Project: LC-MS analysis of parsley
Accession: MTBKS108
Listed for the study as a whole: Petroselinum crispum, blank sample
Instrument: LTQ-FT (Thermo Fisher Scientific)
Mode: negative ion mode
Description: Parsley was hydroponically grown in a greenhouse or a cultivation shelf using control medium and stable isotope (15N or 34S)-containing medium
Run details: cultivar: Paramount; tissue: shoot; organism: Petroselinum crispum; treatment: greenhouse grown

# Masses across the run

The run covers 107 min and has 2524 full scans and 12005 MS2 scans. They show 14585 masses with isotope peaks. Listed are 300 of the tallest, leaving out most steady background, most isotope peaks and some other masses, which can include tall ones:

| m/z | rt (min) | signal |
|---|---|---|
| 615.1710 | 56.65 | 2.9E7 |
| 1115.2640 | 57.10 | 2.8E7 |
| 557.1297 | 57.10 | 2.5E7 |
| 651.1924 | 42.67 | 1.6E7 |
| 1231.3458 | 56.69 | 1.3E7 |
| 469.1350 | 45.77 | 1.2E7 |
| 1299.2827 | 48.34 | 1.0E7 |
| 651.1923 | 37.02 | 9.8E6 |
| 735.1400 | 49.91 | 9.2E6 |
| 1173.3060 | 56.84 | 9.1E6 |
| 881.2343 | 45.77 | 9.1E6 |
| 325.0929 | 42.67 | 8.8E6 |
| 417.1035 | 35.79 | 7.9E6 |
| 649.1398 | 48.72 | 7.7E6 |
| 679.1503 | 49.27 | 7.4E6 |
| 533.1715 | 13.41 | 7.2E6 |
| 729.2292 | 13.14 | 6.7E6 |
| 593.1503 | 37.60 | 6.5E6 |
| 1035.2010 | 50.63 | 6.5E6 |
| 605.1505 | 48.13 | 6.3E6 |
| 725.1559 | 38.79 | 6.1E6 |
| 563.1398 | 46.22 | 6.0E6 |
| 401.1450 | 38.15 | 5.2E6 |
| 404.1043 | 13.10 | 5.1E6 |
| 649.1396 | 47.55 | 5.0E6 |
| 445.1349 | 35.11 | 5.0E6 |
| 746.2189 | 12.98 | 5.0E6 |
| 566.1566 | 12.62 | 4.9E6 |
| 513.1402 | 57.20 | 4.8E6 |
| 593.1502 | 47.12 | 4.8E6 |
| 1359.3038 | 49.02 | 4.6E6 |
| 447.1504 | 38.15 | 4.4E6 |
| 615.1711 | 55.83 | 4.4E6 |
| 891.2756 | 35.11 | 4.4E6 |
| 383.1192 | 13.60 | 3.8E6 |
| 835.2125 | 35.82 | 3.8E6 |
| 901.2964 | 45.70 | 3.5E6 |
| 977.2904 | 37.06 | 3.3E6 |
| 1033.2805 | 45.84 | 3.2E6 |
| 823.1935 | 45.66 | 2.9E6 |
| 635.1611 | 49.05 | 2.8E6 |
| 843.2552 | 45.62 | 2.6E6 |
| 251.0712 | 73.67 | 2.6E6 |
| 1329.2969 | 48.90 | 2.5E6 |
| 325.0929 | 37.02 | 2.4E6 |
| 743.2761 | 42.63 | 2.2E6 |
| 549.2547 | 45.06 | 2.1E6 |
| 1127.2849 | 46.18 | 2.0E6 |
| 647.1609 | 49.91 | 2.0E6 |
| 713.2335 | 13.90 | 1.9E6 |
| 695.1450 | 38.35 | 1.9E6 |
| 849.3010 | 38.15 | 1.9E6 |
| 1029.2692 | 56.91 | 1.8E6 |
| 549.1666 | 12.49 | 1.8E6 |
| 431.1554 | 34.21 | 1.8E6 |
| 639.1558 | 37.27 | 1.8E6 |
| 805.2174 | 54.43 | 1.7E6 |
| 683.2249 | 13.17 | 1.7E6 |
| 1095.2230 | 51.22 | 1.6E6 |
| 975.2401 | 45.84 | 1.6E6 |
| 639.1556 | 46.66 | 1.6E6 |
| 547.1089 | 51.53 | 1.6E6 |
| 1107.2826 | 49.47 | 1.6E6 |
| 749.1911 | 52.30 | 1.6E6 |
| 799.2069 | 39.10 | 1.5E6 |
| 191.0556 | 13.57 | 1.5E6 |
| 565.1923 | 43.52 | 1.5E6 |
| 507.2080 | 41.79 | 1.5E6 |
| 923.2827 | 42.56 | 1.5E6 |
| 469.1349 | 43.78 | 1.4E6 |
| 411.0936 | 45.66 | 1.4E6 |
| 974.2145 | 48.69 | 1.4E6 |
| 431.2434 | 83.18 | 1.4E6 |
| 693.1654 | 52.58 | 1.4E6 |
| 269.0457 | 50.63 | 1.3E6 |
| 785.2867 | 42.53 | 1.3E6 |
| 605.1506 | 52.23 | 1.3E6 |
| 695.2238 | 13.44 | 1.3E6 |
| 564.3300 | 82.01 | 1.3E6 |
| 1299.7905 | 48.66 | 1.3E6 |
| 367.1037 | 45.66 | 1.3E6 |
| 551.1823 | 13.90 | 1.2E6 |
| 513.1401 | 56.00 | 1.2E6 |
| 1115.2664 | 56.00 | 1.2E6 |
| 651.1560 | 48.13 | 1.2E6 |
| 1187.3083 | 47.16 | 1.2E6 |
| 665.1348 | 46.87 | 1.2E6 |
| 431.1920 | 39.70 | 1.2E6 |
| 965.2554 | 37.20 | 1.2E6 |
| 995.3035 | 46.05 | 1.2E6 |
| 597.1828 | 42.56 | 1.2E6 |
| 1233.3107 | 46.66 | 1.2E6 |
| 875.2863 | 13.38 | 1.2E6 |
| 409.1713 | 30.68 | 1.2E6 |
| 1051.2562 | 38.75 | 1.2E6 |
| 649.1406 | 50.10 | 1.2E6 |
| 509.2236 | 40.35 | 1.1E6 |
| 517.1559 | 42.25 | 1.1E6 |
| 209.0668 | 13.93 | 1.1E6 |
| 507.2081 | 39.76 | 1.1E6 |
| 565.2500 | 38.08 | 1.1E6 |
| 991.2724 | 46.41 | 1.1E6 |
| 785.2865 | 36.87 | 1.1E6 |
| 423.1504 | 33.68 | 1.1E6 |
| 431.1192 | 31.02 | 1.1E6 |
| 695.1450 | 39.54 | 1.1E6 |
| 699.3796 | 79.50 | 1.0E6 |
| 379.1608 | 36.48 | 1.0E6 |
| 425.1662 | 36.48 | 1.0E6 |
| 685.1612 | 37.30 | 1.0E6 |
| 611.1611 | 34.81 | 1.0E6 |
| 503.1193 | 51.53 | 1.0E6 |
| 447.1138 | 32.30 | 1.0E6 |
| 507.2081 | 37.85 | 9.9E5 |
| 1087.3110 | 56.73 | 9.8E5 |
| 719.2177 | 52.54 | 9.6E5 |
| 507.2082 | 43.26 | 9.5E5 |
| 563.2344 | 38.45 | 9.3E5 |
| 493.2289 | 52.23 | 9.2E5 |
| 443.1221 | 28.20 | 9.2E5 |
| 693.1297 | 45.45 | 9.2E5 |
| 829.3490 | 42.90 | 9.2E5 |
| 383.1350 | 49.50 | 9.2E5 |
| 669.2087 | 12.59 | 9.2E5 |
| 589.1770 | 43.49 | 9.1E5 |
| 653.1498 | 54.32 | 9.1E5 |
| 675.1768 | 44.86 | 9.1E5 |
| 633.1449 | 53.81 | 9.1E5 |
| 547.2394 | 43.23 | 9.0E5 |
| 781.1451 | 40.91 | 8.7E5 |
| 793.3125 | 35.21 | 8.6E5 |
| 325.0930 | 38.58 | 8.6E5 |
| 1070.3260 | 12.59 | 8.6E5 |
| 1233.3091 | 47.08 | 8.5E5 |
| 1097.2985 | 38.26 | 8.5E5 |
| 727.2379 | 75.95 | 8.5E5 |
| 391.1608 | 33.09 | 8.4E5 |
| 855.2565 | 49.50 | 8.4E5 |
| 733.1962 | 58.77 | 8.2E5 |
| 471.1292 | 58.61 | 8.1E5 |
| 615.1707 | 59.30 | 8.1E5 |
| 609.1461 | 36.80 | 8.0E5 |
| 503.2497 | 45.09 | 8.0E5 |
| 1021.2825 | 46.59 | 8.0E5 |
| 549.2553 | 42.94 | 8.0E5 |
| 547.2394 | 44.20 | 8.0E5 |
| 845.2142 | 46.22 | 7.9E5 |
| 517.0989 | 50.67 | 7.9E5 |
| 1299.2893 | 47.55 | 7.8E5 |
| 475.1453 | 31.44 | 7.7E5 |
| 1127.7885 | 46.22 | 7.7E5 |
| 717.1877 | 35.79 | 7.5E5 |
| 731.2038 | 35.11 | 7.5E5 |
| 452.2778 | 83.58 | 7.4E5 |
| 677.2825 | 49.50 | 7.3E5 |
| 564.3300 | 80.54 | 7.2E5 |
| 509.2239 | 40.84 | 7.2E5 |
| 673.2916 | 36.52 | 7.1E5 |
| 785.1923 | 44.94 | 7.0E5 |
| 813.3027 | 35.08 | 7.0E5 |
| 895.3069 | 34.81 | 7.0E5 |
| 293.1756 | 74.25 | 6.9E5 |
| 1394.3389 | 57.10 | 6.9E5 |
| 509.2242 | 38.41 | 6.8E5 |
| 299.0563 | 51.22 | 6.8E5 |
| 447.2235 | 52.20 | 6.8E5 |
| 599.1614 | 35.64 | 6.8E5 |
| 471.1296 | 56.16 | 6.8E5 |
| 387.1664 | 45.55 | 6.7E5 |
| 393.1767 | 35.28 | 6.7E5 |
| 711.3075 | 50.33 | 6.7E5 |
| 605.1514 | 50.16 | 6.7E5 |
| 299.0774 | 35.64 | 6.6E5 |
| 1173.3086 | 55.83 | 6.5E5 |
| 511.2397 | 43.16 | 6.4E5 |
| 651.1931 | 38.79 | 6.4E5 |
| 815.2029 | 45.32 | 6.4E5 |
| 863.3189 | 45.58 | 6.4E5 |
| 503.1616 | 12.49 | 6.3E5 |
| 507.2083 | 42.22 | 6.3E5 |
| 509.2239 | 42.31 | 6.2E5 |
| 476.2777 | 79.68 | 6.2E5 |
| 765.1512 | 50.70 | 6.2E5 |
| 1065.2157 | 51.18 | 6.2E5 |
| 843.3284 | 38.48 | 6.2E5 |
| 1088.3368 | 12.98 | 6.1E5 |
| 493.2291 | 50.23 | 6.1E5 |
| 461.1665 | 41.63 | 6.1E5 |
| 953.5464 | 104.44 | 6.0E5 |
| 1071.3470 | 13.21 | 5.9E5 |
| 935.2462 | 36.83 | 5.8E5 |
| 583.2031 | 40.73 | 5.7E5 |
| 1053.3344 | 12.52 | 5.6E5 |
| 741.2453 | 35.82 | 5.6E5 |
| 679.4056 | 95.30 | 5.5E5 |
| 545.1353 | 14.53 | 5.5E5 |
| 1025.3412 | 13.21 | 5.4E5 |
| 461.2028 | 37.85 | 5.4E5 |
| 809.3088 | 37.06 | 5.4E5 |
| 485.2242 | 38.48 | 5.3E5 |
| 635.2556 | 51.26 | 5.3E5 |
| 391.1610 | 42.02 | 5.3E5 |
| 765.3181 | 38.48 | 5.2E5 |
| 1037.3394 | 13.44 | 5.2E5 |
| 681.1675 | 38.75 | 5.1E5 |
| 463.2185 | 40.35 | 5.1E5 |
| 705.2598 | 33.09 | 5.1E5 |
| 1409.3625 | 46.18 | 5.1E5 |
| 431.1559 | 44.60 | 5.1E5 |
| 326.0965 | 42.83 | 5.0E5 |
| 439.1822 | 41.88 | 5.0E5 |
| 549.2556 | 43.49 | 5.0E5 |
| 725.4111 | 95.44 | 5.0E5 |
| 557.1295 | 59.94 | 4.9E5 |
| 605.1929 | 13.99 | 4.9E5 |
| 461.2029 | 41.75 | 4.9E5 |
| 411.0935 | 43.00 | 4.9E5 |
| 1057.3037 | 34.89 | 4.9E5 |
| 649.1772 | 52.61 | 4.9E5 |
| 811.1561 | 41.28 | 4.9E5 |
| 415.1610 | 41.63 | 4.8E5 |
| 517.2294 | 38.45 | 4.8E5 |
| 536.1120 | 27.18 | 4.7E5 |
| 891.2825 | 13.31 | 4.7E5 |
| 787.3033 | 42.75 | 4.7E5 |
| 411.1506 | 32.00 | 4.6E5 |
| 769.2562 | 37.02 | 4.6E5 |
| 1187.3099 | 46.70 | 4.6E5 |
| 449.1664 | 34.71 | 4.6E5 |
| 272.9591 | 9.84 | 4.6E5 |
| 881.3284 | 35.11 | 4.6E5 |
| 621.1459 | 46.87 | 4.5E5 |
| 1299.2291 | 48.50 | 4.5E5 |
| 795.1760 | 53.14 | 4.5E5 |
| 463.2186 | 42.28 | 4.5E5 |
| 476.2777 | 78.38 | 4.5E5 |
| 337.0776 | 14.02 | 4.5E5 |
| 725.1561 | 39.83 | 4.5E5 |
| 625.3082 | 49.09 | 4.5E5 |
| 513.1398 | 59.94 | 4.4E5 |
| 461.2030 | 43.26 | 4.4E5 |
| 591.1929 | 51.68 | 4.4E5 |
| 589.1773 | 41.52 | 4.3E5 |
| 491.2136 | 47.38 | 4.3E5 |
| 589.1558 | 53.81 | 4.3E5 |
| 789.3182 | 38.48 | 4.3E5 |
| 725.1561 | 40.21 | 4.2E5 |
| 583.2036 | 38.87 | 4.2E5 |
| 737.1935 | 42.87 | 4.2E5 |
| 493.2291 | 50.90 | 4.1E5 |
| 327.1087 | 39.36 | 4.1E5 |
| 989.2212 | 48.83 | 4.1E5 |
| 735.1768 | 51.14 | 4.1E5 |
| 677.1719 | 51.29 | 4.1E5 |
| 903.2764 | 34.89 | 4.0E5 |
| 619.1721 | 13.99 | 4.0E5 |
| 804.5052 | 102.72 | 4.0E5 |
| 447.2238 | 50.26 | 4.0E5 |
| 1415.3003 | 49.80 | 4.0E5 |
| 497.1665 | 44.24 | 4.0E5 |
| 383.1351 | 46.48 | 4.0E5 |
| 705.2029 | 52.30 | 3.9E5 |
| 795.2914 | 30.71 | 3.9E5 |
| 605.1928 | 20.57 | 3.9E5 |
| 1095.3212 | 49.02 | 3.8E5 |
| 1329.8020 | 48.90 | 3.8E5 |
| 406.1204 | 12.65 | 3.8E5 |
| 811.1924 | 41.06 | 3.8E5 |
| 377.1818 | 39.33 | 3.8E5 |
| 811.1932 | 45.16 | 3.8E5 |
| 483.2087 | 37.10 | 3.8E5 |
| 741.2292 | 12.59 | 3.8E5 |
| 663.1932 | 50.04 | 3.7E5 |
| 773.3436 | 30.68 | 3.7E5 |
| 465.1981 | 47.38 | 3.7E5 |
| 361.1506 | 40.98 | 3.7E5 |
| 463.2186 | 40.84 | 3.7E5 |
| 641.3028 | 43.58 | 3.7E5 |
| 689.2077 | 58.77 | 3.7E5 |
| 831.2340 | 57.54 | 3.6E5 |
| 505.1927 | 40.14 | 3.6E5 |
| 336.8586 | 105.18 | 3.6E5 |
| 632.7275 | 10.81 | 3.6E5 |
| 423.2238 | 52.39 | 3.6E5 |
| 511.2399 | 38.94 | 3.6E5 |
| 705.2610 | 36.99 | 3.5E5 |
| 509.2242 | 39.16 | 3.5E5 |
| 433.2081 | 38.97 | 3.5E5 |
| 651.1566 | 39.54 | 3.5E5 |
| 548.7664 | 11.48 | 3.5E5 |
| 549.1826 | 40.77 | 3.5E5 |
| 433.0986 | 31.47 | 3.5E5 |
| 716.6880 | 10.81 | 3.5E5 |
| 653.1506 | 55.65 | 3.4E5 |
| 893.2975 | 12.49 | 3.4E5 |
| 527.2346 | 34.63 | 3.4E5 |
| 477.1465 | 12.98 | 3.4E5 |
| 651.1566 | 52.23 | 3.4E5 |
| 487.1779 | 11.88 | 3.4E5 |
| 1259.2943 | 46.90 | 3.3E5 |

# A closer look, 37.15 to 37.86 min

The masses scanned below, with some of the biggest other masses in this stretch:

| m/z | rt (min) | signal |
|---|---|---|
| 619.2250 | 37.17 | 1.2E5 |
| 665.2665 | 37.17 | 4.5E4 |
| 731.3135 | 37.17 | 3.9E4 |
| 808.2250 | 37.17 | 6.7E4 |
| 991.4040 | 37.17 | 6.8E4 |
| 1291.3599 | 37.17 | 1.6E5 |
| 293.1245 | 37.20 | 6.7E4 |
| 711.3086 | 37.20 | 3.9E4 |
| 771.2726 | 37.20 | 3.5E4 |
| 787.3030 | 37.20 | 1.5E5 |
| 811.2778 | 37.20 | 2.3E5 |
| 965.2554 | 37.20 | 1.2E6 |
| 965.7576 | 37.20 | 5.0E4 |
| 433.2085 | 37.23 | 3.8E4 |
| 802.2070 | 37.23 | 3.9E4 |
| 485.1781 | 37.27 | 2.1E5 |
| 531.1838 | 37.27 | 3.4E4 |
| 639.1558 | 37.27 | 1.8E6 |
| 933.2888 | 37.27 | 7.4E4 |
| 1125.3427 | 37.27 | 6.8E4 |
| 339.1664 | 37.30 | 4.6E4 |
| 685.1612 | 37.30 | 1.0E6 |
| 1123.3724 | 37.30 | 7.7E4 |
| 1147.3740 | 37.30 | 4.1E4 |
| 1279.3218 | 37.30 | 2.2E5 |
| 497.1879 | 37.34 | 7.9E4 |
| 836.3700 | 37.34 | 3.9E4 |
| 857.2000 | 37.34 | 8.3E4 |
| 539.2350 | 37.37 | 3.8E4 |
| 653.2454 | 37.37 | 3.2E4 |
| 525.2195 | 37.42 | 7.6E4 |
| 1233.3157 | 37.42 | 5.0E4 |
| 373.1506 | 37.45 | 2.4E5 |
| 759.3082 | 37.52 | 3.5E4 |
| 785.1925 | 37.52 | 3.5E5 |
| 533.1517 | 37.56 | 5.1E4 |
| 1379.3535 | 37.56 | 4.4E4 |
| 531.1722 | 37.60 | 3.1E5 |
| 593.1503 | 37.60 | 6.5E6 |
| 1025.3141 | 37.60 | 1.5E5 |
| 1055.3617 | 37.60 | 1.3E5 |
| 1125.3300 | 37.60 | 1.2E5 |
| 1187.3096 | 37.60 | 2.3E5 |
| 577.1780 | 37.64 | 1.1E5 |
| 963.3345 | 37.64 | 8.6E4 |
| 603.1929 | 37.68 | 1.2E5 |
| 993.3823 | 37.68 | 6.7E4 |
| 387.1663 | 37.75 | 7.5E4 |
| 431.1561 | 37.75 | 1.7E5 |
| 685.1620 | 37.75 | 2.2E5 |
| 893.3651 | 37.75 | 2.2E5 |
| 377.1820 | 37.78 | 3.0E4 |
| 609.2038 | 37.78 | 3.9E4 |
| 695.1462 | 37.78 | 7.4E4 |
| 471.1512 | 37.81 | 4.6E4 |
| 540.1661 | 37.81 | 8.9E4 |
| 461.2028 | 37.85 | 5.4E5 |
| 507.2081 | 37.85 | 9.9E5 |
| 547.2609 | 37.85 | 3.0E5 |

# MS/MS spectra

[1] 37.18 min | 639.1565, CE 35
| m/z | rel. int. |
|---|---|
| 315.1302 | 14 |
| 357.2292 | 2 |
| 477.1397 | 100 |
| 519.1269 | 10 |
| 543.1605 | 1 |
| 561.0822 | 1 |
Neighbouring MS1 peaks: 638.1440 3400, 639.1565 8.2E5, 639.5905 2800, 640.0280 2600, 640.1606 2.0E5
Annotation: [M-H]- of C28H32O17; probably Isorhamnetin-3,7-di-O-glucoside, COc1cc(-c2oc3cc(OC4OC(CO)C(O)C(O)C4O)cc(O)c3c(=O)c2OC2OC(CO)C(O)C(O)C2O)ccc1O or a near isomer. Likely class: Flavonoids. This scan alone may not settle the call.
Structure candidates for C28H32O17 [M-H]-, most likely first: Isorhamnetin-3,7-di-O-glucoside, COc1cc(-c2oc3cc(OC4OC(CO)C(O)C(O)C4O)cc(O)c3c(=O)c2OC2OC(CO)C(O)C(O)C2O)ccc1O 11%; Pedunculosumoside F, O=c1c(CO)c(-c2ccc(OC3OC(CO)C(O)C(O)C3O)c(O)c2)oc2cc(OC3OC(CO)C(O)C(O)C3O)cc(O)c12 4%; COc1cc(-c2oc3cc(O)cc(O)c3c(=O)c2OC2OC(CO)C(O)C(O)C2O)ccc1OC1OC(CO)C(O)C(O)C1O 3%; COc1c(-c2ccc(OC3OC(CO)C(O)C(O)C3O)c(O)c2)oc2cc(OC3OC(CO)C(O)C(O)C3O)cc(O)c2c1=O 3%; not listed 79%

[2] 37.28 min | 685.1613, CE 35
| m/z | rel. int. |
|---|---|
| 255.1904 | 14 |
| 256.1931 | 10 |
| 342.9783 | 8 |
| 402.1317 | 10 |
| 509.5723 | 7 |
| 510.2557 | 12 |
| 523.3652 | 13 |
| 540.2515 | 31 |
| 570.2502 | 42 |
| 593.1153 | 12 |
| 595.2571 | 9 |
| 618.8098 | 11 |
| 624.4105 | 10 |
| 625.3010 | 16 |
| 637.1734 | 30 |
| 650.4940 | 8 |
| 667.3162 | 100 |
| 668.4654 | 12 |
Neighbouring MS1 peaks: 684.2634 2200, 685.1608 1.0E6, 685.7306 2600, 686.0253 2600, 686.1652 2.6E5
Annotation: Appears at about the same time as scan 1, and the two masses fit one molecule, C28H32O17, as [M-H]- there and [M+HCOO]- here. That would make the ion C29H33O19-.

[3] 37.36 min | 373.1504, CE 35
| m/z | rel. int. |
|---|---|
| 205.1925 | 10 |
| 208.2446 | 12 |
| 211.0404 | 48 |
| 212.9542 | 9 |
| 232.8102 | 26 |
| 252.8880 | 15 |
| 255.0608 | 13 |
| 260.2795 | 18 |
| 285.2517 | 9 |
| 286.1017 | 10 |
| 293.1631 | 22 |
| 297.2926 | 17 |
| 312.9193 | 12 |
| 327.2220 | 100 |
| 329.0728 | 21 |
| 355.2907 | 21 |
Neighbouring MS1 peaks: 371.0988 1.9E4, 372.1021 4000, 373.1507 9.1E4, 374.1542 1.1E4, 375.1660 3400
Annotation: Best ion formula, uncertain: C17H25O9-. This scan alone may not settle the call. Much of the strong signal is not assigned to this ion.

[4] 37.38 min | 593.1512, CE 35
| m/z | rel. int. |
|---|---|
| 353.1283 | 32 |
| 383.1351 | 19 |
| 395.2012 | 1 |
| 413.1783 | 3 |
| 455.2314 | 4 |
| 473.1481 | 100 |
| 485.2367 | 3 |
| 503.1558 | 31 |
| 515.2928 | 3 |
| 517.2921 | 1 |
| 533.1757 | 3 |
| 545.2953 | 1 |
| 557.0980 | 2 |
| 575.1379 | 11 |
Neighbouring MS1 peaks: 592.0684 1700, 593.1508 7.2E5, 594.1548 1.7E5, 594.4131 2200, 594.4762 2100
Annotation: Ion formula C27H29O15-; adduct and structure open. This scan alone may not settle the call.

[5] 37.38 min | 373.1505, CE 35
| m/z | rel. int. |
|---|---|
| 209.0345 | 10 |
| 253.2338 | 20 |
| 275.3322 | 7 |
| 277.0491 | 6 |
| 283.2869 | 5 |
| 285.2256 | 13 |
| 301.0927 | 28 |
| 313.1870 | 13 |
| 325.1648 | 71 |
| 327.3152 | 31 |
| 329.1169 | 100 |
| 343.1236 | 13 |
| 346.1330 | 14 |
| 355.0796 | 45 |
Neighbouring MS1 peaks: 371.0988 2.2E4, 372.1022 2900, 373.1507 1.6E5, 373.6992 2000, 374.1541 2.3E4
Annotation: Best ion formula, uncertain: C17H25O9-. This scan alone may not settle the call. Much of the strong signal is not assigned to this ion.

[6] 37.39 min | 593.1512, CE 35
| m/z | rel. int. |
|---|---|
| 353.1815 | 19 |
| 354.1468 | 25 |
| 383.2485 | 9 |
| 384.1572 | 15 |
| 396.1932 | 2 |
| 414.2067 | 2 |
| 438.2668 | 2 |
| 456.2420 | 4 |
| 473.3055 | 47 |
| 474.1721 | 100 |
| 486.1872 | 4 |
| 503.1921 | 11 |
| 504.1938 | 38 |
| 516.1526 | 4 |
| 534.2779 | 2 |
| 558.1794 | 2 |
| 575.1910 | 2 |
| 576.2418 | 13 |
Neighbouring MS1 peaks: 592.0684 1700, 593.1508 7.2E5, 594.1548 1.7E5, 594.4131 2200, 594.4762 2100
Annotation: Best ion formula, uncertain: C27H29O15-. This scan alone may not settle the call. Much of the strong signal is not assigned to this ion.

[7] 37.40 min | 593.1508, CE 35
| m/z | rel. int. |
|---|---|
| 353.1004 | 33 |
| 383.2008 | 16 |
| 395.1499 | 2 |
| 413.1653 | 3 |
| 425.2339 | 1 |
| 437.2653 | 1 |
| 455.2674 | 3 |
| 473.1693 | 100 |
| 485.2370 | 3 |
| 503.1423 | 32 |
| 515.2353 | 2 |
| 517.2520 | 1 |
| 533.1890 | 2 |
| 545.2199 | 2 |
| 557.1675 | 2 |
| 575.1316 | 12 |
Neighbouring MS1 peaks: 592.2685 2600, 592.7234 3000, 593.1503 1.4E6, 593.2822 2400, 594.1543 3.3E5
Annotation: Ion formula C27H29O15-; adduct and structure open. This scan alone may not settle the call.

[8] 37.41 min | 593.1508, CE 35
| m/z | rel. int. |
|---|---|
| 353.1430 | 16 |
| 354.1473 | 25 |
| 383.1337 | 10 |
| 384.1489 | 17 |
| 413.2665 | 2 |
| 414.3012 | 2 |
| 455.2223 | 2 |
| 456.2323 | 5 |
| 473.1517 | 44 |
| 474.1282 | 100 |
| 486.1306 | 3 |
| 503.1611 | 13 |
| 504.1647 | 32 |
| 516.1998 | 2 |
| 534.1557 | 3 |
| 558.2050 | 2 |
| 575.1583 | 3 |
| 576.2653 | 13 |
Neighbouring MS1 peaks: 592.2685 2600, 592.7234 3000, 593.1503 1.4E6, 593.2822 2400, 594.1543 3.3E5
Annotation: Ion formula C27H29O15-; adduct and structure open. This scan alone may not settle the call. Much of the strong signal is not assigned to this ion.

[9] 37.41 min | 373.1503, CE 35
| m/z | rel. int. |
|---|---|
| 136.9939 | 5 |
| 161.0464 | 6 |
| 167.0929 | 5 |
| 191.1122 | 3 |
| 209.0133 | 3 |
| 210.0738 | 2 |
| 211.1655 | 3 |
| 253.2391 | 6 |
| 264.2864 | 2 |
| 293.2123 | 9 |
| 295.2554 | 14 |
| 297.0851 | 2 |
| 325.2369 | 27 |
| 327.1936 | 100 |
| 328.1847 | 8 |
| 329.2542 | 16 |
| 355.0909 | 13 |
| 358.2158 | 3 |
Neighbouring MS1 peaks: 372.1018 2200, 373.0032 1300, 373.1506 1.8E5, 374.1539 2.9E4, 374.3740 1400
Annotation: Best ion formula, uncertain: C17H25O9-. This scan alone may not settle the call. Much of the strong signal is not assigned to this ion.

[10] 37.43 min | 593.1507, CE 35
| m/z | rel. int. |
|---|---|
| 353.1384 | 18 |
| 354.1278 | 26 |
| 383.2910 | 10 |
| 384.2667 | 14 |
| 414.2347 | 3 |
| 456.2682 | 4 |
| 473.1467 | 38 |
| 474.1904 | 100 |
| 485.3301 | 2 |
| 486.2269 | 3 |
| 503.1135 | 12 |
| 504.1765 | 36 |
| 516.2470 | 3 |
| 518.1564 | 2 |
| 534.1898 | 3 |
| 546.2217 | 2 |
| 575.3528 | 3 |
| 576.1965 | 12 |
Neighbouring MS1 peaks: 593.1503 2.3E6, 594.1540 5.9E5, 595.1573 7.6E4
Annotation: Ion formula C27H29O15-; adduct and structure open. This scan alone may not settle the call. Much of the strong signal is not assigned to this ion.

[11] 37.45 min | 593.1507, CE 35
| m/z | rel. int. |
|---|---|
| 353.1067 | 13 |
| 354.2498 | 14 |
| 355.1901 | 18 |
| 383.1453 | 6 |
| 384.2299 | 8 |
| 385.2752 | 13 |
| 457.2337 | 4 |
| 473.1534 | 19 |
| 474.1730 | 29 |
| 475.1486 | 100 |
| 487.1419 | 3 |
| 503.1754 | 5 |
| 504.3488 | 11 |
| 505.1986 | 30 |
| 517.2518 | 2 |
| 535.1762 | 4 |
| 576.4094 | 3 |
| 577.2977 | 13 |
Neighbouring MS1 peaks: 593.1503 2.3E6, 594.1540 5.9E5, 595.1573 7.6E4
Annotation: Ion formula C27H29O15-; adduct and structure open. This scan alone may not settle the call.

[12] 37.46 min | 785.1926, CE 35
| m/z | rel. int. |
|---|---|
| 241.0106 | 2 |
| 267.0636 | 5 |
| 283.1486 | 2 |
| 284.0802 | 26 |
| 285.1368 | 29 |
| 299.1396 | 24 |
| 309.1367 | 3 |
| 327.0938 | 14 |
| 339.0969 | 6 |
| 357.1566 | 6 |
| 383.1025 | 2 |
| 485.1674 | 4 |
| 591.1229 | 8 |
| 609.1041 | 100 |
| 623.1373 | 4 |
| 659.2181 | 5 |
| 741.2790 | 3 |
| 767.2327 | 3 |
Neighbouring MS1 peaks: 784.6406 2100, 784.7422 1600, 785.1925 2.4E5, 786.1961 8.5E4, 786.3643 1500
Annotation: Best ion formula, uncertain: C37H37O19-. This scan alone may not settle the call.

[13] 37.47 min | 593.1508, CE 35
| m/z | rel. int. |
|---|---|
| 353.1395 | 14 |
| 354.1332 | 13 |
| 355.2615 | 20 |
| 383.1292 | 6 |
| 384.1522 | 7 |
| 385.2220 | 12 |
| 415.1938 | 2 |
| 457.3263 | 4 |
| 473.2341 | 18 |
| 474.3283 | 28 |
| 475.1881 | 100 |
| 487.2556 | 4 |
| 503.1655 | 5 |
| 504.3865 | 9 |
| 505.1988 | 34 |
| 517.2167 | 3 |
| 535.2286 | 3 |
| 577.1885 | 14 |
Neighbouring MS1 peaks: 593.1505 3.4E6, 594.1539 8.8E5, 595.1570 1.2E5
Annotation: Ion formula C27H29O15-; adduct and structure open. This scan alone may not settle the call. Much of the strong signal is not assigned to this ion.

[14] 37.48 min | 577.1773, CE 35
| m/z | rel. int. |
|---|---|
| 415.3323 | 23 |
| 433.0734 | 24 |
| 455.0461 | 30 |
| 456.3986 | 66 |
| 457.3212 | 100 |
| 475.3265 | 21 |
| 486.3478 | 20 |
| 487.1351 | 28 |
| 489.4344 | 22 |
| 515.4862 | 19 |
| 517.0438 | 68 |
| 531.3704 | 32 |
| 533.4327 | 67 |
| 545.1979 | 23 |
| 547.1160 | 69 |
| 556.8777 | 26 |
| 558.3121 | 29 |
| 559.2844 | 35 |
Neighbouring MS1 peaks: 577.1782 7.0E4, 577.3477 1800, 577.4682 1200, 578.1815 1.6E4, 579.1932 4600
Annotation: Best ion formula, uncertain: C24H33O16-. Much of the strong signal is not assigned to this ion.

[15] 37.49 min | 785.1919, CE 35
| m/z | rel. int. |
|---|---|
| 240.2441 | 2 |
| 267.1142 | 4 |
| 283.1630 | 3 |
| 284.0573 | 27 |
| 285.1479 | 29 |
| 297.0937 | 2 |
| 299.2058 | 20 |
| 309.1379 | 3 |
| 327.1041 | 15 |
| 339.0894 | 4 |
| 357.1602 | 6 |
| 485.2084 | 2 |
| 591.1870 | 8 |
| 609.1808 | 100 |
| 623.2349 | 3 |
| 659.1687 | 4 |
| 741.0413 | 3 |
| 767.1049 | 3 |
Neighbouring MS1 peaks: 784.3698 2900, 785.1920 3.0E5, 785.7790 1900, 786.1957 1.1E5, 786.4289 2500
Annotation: Best ion formula, uncertain: C37H37O19-. This scan alone may not settle the call.

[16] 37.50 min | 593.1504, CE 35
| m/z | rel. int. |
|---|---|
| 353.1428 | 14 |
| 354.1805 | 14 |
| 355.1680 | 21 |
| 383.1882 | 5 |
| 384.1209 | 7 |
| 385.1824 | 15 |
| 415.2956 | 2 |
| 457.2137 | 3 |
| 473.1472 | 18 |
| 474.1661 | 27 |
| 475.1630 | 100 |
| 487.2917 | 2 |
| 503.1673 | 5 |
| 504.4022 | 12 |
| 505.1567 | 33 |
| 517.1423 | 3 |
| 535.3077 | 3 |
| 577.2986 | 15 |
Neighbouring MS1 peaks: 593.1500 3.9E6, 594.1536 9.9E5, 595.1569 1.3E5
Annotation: Ion formula C27H29O15-; adduct and structure open.

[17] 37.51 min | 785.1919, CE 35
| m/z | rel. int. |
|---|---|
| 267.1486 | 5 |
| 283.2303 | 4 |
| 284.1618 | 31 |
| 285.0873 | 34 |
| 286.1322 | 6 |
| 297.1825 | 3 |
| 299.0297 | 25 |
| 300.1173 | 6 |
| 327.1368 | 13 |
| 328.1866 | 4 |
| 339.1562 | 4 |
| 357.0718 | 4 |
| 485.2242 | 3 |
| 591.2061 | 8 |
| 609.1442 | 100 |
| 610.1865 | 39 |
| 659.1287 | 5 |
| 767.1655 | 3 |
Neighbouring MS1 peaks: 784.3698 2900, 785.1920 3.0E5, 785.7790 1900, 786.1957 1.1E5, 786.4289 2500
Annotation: Best ion formula, uncertain: C37H37O19-. This scan alone may not settle the call.

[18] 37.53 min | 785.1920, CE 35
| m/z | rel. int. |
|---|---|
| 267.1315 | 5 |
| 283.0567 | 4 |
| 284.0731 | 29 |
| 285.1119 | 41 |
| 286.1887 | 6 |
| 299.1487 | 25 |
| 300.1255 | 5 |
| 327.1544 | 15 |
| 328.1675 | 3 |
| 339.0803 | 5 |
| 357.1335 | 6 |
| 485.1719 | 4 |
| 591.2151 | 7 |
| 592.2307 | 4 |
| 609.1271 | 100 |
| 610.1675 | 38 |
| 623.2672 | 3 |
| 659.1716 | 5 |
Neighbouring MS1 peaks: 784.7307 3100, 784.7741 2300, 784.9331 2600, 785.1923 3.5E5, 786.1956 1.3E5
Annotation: Best ion formula, uncertain: C37H37O19-. This scan alone may not settle the call.

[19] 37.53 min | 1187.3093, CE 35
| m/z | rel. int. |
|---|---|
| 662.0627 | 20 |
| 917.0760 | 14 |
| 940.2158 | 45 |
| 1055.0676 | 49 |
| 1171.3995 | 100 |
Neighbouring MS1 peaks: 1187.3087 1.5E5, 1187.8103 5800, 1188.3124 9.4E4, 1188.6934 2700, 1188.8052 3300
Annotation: Best ion formula, uncertain: C54H59O30-. This ion alone may not settle the call. Much of the strong signal is not assigned to this ion.

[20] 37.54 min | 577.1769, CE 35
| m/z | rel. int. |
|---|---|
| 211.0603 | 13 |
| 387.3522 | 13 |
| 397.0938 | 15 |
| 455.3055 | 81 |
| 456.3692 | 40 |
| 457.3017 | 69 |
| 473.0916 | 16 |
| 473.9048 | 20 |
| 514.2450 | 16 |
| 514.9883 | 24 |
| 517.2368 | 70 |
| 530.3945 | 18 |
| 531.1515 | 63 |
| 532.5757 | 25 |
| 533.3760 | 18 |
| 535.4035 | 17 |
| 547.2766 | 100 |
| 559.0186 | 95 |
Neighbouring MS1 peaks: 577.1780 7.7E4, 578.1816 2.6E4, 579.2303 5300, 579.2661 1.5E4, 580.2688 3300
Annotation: Best ion formula, uncertain: C24H33O16-. Much of the strong signal is not assigned to this ion.

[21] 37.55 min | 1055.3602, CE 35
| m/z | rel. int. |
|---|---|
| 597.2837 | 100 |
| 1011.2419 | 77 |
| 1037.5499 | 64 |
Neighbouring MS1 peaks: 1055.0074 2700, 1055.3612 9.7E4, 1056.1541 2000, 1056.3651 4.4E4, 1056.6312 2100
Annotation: Best ion formula, uncertain: C48H63O26-. Much of the strong signal is not assigned to this ion.

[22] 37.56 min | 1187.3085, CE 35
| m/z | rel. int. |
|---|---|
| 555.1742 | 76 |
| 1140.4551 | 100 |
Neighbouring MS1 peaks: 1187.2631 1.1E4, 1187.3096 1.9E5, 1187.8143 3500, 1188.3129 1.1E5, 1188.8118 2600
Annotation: Best ion formula, uncertain: C54H59O30-. This scan alone may not settle the call. Much of the strong signal is not assigned to this ion.

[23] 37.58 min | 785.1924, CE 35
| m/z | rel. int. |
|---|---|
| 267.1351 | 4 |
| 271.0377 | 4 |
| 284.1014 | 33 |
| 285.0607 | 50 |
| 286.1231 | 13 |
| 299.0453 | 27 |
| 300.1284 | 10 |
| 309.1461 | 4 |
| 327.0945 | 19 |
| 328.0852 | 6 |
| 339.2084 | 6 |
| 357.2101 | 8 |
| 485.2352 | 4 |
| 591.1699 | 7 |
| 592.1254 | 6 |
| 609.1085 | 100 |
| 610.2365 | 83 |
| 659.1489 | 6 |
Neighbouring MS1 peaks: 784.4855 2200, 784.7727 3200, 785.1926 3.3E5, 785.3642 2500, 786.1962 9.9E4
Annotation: Best ion formula, uncertain: C37H37O19-. This scan alone may not settle the call.

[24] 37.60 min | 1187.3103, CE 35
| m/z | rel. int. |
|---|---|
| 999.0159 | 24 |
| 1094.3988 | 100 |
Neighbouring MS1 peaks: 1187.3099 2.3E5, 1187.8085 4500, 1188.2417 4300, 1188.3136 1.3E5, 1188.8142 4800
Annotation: Best ion formula, uncertain: C54H59O30-. This scan alone may not settle the call. Much of the strong signal is not assigned to this ion.

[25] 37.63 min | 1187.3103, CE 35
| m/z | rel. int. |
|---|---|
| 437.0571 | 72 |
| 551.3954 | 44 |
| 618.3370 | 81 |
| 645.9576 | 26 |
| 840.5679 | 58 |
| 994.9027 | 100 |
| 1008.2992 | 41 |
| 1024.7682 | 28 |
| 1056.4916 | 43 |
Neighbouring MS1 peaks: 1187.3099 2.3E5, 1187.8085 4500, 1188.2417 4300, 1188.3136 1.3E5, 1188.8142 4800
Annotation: Best ion formula, uncertain: C54H59O30-. Much of the strong signal is not assigned to this ion.

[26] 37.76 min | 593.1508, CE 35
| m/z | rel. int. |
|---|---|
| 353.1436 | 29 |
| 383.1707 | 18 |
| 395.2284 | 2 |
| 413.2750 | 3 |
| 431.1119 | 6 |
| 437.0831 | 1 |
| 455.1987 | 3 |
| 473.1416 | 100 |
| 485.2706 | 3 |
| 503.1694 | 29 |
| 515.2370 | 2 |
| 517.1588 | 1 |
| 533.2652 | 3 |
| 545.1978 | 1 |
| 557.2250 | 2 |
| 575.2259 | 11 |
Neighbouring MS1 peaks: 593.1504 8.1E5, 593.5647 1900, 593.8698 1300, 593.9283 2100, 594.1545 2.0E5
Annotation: Best ion formula, uncertain: C27H29O15-. This scan alone may not settle the call.

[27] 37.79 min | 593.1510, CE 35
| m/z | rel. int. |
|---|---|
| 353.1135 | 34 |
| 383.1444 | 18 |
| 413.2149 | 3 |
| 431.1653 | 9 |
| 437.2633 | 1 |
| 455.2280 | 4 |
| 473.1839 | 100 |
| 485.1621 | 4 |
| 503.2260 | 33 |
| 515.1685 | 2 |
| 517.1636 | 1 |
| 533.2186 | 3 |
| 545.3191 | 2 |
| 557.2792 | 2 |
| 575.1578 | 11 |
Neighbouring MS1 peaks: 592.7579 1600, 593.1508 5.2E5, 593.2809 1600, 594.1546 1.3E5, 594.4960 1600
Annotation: Best ion formula, uncertain: C27H29O15-. This scan alone may not settle the call.

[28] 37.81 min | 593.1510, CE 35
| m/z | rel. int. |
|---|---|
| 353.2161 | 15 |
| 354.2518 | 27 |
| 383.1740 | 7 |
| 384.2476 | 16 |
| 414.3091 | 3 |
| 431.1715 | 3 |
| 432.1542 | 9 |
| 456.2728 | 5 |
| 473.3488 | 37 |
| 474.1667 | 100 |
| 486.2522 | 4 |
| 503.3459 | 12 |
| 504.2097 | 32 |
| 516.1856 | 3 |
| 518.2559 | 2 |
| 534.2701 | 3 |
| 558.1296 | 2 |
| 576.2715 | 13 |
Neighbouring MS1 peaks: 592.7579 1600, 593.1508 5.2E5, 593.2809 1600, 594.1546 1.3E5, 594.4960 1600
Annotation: Best ion formula, uncertain: C27H29O15-. This scan alone may not settle the call. Much of the strong signal is not assigned to this ion.

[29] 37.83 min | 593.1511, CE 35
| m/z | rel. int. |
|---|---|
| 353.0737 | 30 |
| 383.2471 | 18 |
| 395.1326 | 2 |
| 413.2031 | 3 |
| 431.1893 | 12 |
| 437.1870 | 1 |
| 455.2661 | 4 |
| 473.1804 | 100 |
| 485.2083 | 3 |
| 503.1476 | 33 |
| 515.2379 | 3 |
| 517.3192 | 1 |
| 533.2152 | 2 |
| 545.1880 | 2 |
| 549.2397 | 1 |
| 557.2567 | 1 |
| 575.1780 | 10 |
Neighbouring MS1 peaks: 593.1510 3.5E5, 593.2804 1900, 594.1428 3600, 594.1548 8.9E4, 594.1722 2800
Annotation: Ion formula C27H29O15-; adduct and structure open.

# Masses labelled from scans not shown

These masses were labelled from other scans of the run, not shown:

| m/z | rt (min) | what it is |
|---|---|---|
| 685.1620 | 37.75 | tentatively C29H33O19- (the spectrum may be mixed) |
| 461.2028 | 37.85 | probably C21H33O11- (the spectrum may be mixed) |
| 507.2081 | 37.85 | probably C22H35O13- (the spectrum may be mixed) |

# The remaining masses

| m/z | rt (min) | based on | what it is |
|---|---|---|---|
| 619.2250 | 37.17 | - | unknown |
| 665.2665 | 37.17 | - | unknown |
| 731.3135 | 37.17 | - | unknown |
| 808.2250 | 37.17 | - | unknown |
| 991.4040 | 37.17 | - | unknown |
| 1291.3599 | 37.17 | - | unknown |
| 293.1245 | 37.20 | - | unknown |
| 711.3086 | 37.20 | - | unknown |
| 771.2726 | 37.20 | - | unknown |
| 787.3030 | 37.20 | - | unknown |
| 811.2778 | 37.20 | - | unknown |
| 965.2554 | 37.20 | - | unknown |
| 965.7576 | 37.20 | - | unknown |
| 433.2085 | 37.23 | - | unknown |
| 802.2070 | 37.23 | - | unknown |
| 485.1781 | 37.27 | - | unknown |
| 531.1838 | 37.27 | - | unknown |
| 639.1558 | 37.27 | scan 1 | likely Isorhamnetin-3,7-di-O-glucoside or an isomer, C28H32O17 [M-H]- |
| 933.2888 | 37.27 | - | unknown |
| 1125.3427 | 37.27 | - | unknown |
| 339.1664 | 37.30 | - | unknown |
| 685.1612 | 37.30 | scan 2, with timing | probably [M+HCOO]- of the molecule that gives 639.1558 (likely Isorhamnetin-3,7-di-O-glucoside or an isomer) |
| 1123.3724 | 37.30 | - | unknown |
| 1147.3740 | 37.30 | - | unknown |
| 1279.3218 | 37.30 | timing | probably [2M-H]- of the molecule that gives 639.1558 (likely Isorhamnetin-3,7-di-O-glucoside or an isomer) |
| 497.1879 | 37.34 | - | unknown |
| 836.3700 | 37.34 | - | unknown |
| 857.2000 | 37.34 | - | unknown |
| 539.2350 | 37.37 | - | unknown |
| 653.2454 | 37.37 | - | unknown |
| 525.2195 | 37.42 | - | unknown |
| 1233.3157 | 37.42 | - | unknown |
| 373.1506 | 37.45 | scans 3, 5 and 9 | tentatively C17H25O9- (the spectrum may be mixed) |
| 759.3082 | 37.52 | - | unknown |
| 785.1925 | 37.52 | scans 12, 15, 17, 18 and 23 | tentatively C37H37O19- |
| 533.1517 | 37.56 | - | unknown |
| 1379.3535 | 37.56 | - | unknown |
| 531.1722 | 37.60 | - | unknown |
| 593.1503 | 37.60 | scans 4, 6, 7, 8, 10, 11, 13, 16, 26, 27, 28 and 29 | probably C27H29O15- |
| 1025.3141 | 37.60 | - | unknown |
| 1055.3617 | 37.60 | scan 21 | tentatively C48H63O26- (the spectrum may be mixed) |
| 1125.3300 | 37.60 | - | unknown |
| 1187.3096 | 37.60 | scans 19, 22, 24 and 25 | tentatively C54H59O30- (the spectrum may be mixed) |
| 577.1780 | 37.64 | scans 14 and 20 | tentatively C24H33O16- (the spectrum may be mixed) |
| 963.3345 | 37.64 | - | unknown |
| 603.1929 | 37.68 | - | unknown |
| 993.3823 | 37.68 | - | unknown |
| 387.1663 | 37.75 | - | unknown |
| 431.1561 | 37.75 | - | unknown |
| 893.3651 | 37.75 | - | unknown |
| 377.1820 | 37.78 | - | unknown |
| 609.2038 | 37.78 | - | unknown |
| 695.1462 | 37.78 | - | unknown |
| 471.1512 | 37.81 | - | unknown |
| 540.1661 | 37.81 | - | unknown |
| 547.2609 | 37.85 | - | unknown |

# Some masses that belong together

- At 37.27 min, 3 masses probably come from one molecule, likely Isorhamnetin-3,7-di-O-glucoside or an isomer (C28H32O17): 639.1558 [M-H]-, 685.1612 [M+HCOO]- and 1279.3218 [2M-H]-.